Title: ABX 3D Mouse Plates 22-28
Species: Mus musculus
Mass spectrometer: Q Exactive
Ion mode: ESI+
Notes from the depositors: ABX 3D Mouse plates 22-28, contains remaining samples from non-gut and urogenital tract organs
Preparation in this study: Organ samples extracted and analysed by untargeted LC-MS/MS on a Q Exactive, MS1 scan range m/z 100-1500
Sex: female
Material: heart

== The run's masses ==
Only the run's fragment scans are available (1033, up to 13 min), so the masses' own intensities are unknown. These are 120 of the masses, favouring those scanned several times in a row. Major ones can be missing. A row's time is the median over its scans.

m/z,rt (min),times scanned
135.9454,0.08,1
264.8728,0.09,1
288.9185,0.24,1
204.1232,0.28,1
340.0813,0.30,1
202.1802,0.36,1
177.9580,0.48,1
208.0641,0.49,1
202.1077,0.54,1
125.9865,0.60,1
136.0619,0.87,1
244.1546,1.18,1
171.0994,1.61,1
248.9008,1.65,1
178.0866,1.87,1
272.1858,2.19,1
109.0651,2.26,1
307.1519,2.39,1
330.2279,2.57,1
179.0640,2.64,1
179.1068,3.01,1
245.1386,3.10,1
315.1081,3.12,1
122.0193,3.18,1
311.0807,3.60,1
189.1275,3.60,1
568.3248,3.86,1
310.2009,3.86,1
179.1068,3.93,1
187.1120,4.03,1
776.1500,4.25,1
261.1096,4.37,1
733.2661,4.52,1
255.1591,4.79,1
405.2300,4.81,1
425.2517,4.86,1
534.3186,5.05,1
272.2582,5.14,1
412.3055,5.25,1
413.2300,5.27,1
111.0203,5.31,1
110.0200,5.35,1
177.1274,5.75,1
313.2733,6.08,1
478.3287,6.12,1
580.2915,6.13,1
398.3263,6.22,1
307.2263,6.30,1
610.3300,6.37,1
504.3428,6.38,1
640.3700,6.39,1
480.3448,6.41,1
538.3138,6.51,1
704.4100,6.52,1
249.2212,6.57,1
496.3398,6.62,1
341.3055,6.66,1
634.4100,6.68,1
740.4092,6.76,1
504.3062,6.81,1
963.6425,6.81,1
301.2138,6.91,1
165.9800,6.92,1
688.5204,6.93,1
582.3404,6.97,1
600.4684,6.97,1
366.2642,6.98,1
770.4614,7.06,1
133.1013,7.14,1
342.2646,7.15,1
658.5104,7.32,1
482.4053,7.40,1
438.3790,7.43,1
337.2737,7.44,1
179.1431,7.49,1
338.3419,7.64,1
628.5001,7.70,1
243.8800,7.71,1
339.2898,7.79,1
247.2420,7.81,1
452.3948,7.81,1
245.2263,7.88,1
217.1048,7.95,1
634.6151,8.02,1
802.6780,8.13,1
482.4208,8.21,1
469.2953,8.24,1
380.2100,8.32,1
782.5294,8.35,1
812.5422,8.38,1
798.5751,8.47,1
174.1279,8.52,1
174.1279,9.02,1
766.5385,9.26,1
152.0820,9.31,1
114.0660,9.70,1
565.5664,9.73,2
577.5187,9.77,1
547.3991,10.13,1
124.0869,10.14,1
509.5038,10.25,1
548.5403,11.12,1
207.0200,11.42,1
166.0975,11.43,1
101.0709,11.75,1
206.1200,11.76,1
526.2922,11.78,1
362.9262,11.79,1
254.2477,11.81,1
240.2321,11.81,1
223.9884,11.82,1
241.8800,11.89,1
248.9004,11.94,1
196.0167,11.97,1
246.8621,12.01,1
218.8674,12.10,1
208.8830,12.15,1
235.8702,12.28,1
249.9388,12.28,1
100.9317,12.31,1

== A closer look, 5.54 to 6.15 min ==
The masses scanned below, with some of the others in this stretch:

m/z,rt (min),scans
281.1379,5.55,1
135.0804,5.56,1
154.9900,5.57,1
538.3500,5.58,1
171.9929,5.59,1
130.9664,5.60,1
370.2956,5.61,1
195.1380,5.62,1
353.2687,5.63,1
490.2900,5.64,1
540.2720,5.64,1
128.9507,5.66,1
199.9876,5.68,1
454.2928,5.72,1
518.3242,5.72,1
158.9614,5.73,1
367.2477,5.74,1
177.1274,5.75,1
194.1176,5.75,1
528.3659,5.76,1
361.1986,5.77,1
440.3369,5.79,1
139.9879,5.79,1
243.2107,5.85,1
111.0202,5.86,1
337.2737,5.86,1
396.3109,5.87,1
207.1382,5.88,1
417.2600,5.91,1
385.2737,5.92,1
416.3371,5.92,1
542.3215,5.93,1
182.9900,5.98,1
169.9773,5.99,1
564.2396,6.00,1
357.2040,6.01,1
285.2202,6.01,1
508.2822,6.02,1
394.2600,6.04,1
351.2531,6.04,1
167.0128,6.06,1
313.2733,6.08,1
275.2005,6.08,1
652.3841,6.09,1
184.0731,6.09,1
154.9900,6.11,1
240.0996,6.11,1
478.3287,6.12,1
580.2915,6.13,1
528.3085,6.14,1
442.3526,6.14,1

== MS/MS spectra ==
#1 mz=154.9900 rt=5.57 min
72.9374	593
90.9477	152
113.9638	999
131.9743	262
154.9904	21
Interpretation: Reads as inorganic or metal-containing ion.

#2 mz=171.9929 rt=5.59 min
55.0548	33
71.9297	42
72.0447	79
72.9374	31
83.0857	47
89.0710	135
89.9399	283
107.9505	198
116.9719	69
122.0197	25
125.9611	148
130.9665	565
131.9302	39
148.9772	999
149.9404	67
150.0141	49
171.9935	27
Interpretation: Reads as inorganic or metal-containing ion.

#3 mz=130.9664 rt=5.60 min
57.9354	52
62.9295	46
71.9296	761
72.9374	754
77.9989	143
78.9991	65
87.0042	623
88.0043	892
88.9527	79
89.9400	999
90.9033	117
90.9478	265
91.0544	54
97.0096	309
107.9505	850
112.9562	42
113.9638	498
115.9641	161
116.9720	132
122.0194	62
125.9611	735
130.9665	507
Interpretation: Reads as iron adduct ion (FeC2H5NO2+).

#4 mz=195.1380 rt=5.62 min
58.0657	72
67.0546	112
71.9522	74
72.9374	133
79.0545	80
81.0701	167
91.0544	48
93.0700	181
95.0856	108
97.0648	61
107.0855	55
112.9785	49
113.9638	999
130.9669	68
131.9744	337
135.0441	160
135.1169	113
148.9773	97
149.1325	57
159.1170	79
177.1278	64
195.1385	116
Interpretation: Ion formula C12H19O2+; adduct and structure open. Much of the strong signal is not assigned to this ion.

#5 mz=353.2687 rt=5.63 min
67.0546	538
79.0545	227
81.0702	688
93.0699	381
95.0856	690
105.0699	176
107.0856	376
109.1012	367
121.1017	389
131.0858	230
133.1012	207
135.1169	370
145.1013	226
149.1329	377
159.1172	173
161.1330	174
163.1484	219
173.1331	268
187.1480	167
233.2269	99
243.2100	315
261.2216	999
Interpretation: Tentatively the lipid MG 18:3 (C21H36O4, [M+H]+).
Peak formulas, by exact mass: 67.0546 = C5H7+; 79.0545 = C6H7+; 81.0702 = C6H9+; 93.0699 = C7H9+; 95.0856 = C7H11+; 105.0699 = C8H9+; 107.0856 = C8H11+; 109.1012 = C8H13+; 121.1017 = C9H13+; 131.0858 = C10H11+; 133.1012 = C10H13+; 135.1169 = C10H15+; 145.1013 = C11H13+; 149.1329 = C11H17+; 159.1172 = C12H15+; 161.1330 = C12H17+ loss of C9H20O4; 163.1484 = C12H19+ loss of C9H18O4; 173.1331 = C13H17+; 187.1480 = C14H19+; 233.2269 = C17H29+ loss of C4H8O4; 243.2100 = C18H27+; 261.2216 = C18H29O+ loss of C3H8O3

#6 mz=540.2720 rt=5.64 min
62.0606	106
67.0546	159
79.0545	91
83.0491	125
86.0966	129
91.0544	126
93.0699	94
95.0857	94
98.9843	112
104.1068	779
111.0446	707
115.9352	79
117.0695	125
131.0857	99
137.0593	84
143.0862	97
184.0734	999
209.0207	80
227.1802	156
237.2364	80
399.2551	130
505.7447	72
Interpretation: Fragments with one fitting formula: 143.0862 C11H11+, 131.0857 C10H11+, 117.0695 C9H9+, 111.0446 C6H7O2+, 104.1068 C5H14NO+, 95.0857 C7H11+, 93.0699 C7H9+, 91.0544 C7H7+, 86.0966 C5H12N+, 83.0491 C5H7O+, 79.0545 C6H7+, 67.0546 C5H7+, 62.0606 C2H8NO+. Possible markers: 104.1068 (choline). Formula candidates: C27H43NO8P+ 0.31.

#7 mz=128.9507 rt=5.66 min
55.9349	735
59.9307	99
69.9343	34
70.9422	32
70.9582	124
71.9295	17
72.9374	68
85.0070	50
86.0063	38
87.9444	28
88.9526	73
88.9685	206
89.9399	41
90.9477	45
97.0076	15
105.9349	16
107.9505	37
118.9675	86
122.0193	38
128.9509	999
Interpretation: Reads as inorganic or metal-containing ion.

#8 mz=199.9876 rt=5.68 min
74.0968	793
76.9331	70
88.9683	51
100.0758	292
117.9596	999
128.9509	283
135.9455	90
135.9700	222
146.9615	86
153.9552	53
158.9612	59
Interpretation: Reads as inorganic or metal-containing ion.

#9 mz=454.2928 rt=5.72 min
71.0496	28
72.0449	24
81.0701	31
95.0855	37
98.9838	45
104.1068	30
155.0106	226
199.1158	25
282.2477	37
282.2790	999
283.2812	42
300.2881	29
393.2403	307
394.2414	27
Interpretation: Probably LPE 16:0, C21H44NO7P, as [M+H]+.
Peak formulas, by exact mass: 98.9838 = H4O4P+; 155.0106 = C3H8O5P+; 282.2790 = C18H36NO+ loss of C3H9O6P; 393.2403 = C19H38O6P+ loss of C2H7NO

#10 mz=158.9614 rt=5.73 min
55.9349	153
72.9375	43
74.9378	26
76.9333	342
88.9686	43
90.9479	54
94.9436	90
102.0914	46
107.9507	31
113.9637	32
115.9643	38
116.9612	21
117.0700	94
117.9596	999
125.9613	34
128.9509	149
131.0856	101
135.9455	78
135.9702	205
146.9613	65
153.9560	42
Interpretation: Reads as salt cluster ion.

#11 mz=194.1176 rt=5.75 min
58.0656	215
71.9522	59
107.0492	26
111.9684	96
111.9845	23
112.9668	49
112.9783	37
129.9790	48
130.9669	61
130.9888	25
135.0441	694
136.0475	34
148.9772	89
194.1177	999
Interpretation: [M]+ of C11H16NO2; best candidate, uncertain: (4-carboxyphenyl)methyl-trimethylazanium, C[N+](C)(C)Cc1ccc(C(=O)O)cc1.
Peak formulas, by exact mass: 58.0656 = C3H8N+ loss of C8H8O2; 135.0441 = C8H7O2+ loss of C3H9N; 194.1177 = C11H16NO2+ precursor
Structure candidates for C11H16NO2 [M]+, most likely first: (4-carboxyphenyl)methyl-trimethylazanium, C[N+](C)(C)Cc1ccc(C(=O)O)cc1, p=0.53; not listed, p=0.47

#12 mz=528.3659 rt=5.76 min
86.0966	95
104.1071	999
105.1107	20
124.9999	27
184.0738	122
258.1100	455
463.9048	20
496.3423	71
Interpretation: Formula candidates: C25H55NO8P+ 0.87. The first would be C25H54NO8P as [M+H]+. Under C25H55NO8P+: fragments: 258.1100 C8H21NO6P+, 184.0738 C5H15NO4P+, 104.1071 C5H14NO+, 86.0966 C5H12N+.

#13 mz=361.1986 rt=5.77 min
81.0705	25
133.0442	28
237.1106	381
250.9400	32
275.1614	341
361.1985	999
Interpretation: Ion C19H30NaO5+, likely [M+Na]+ of C19H30O5; structure open.
Peak formulas, by exact mass: 81.0705 = C6H9+; 237.1106 = C11H18NaO4+ loss of C8H12O; 275.1614 = C15H24NaO3+ loss of C4H6O2; 361.1985 = C19H30NaO5+ precursor
Structure candidates for C19H30O5 [M+Na]+, most likely first: Lapiferine, CC=CC(=O)OC1CC2OC2C(O)C2(C)CCC(O)(C(C)C)C12C, p=0.34; C=C(C)C(=O)OCC1CCC(OC(=O)CC2CCCCC2)C(O)C1, p=0.03; not listed, p=0.63

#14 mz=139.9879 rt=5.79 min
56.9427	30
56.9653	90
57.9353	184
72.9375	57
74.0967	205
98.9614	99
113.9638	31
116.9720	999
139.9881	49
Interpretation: Reads as inorganic or metal-containing ion. A better scan would help confirm this.

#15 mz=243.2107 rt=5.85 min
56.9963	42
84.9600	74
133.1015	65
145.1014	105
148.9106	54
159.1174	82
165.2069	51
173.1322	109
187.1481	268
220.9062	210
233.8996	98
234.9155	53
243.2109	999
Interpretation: Tentative composition C18H27+.
Peak formulas, by exact mass: 133.1015 = C10H13+ loss of C8H14; 145.1014 = C11H13+ loss of C7H14; 159.1174 = C12H15+ loss of C6H12; 173.1322 = C13H17+ loss of C5H10; 187.1481 = C14H19+ loss of C4H8; 243.2109 = C18H27+ precursor

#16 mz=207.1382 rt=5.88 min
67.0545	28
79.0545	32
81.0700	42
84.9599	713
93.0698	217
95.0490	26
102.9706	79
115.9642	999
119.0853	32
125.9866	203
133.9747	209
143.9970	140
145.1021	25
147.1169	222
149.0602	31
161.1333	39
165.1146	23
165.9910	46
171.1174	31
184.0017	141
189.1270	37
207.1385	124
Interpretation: Tentative composition C13H19O2+. Much of the strong signal is not assigned to this ion.

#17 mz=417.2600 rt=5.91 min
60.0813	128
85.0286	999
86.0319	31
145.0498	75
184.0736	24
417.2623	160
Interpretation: Ion C23H38NaO5+, likely [M+Na]+ of C23H38O5; structure open.
Peak formulas, by exact mass: 85.0286 = C4H5O2+; 145.0498 = C6H9O4+; 417.2623 = C23H38NaO5+ precursor
Structure candidates for C23H38O5 [M+Na]+, most likely first: Gemeprost, CCCCC(C)(C)C(O)C=CC1C(O)CC(=O)C1CCCCC=CC(=O)OC, p=0.24; not listed, p=0.76

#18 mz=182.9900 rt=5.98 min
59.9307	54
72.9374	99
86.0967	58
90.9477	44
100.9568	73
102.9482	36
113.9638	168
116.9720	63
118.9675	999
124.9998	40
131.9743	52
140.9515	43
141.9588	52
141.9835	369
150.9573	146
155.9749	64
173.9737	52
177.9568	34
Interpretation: Reads as inorganic or metal-containing ion.

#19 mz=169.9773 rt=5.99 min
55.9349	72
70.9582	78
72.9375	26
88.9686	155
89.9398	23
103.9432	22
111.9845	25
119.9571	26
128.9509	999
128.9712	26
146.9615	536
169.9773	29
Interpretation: Reads as inorganic or metal-containing ion.

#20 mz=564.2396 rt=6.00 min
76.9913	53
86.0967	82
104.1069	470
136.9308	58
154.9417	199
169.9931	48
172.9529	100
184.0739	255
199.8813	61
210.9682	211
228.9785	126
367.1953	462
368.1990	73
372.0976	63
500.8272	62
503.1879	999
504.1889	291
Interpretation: Fragments with one fitting formula: 104.1069 C5H14NO+, 86.0967 C5H12N+. Possible markers: 104.1069 (choline).

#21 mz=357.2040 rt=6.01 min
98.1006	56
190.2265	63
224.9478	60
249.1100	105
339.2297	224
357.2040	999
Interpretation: Tentative composition C20H30NaO4+. A better scan would help confirm this.

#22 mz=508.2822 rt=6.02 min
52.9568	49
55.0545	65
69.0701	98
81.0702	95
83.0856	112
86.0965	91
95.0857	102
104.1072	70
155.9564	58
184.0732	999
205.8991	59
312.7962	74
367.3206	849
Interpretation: Tentatively the lipid LPE 22:6 (C27H44NO7P, [M+H-H2O]+). Another ion of the same compound would help confirm this.
Peak formulas, by exact mass: 55.0545 = C4H7+; 69.0701 = C5H9+; 81.0702 = C6H9+; 83.0856 = C6H11+; 86.0965 = C5H12N+; 95.0857 = C7H11+; 104.1072 = C5H14NO+; 184.0732 = C5H15NO4P+

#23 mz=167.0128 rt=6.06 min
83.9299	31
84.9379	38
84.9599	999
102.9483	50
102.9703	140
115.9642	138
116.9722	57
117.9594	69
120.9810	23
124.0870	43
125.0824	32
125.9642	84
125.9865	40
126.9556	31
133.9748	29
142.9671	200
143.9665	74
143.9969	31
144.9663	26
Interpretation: Reads as inorganic or metal-containing ion.

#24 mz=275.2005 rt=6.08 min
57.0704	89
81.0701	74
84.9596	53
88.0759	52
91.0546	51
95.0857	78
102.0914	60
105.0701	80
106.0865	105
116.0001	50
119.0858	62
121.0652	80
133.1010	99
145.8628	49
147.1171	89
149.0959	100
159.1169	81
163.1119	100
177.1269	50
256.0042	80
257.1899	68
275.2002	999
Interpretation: Ion formula C18H27O2+; adduct and structure open.
Peak formulas, by exact mass: 57.0704 = C4H9+; 81.0701 = C6H9+ loss of C12H18O2; 91.0546 = C7H7+ loss of C11H20O2; 95.0857 = C7H11+ loss of C11H16O2; 105.0701 = C8H9+ loss of C10H18O2; 119.0858 = C9H11+ loss of C9H16O2; 121.0652 = C8H9O+ loss of C10H18O; 133.1010 = C10H13+ loss of C8H14O2; 147.1171 = C11H15+ loss of C7H12O2; 149.0959 = C10H13O+ loss of C8H14O; 159.1169 = C12H15+ loss of C6H12O2; 163.1119 = C11H15O+ loss of C7H12O; 177.1269 = C12H17O+ loss of C6H10O; 257.1899 = C18H25O+ loss of H2O; 275.2002 = C18H27O2+ precursor

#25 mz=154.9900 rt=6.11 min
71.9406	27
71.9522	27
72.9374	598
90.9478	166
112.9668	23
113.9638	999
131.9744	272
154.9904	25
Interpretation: Reads as inorganic or metal-containing ion.

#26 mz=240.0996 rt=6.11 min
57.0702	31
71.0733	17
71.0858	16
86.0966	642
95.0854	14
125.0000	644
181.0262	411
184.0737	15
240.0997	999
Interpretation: Tentatively C[N+](C)(C)CCOP(=O)(O)OCCC=O or a related isomer (C8H19NO5P, [M]+). Class: Organic phosphoric acids and derivatives.
Peak formulas, by exact mass: 57.0702 = C4H9+ loss of C4H10NO5P; 86.0966 = C5H12N+ loss of C3H7O5P; 125.0000 = C2H6O4P+ loss of C6H13NO; 181.0262 = C5H10O5P+ loss of C3H9N; 240.0997 = C8H19NO5P+ precursor

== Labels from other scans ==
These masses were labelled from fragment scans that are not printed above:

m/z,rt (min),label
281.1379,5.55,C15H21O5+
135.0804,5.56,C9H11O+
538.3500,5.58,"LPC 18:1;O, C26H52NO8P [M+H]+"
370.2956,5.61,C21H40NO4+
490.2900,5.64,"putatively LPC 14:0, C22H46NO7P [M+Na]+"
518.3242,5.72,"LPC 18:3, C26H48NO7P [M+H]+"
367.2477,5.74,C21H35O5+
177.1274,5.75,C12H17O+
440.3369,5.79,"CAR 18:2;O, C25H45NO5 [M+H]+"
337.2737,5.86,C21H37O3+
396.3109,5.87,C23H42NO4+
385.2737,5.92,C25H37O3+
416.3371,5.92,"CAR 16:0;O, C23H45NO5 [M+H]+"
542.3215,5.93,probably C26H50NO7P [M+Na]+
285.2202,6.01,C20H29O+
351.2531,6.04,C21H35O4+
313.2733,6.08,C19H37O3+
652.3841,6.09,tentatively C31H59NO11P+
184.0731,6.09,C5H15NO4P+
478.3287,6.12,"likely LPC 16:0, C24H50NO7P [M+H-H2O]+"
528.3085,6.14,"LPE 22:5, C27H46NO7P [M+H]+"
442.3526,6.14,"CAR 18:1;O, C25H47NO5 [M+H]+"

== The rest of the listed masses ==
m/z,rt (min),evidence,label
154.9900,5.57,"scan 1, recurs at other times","probably an inorganic or metal-containing ion (perhaps background, or a peak's tail)"
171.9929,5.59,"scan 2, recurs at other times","probably an inorganic or metal-containing ion (perhaps background, or a peak's tail)"
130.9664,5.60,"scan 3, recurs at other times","probably an iron adduct ion (perhaps background, or a peak's tail)"
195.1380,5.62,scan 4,probably C12H19O2+ (the spectrum may be mixed)
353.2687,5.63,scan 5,"tentatively MG 18:3, C21H36O4 [M+H]+"
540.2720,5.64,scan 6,no label
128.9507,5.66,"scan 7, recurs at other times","probably an inorganic or metal-containing ion (perhaps background, or a peak's tail)"
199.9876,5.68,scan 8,probably an inorganic or metal-containing ion
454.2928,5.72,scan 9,"likely LPE 16:0, C21H44NO7P [M+H]+"
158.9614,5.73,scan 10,probably a salt cluster ion
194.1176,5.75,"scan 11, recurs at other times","tentatively (4-carboxyphenyl)methyl-trimethylazanium, C11H16NO2 [M]+, usually a lab contaminant (perhaps background, or a peak's tail)"
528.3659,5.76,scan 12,no label
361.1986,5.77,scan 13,probably C19H30O5 [M+Na]+
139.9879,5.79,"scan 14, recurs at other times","probably an inorganic or metal-containing ion (perhaps background, or a peak's tail)"
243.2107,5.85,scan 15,tentatively C18H27+
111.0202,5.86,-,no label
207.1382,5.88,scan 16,tentatively C13H19O2+ (the spectrum may be mixed)
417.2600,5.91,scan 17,probably C23H38O5 [M+Na]+
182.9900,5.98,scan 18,probably an inorganic or metal-containing ion
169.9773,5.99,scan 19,probably an inorganic or metal-containing ion
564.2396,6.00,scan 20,no label
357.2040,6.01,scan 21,tentatively C20H30NaO4+
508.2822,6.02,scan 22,"tentatively LPE 22:6, C27H44NO7P [M+H-H2O]+"
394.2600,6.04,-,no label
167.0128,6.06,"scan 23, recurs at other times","probably an inorganic or metal-containing ion (perhaps background, or a peak's tail)"
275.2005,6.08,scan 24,C18H27O2+
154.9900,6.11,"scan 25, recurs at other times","probably an inorganic or metal-containing ion (perhaps background, or a peak's tail)"
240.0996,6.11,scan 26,"tentatively C[N+](C)(C)CCOP(=O)(O)OCCC=O or an isomer, C8H19NO5P [M]+"
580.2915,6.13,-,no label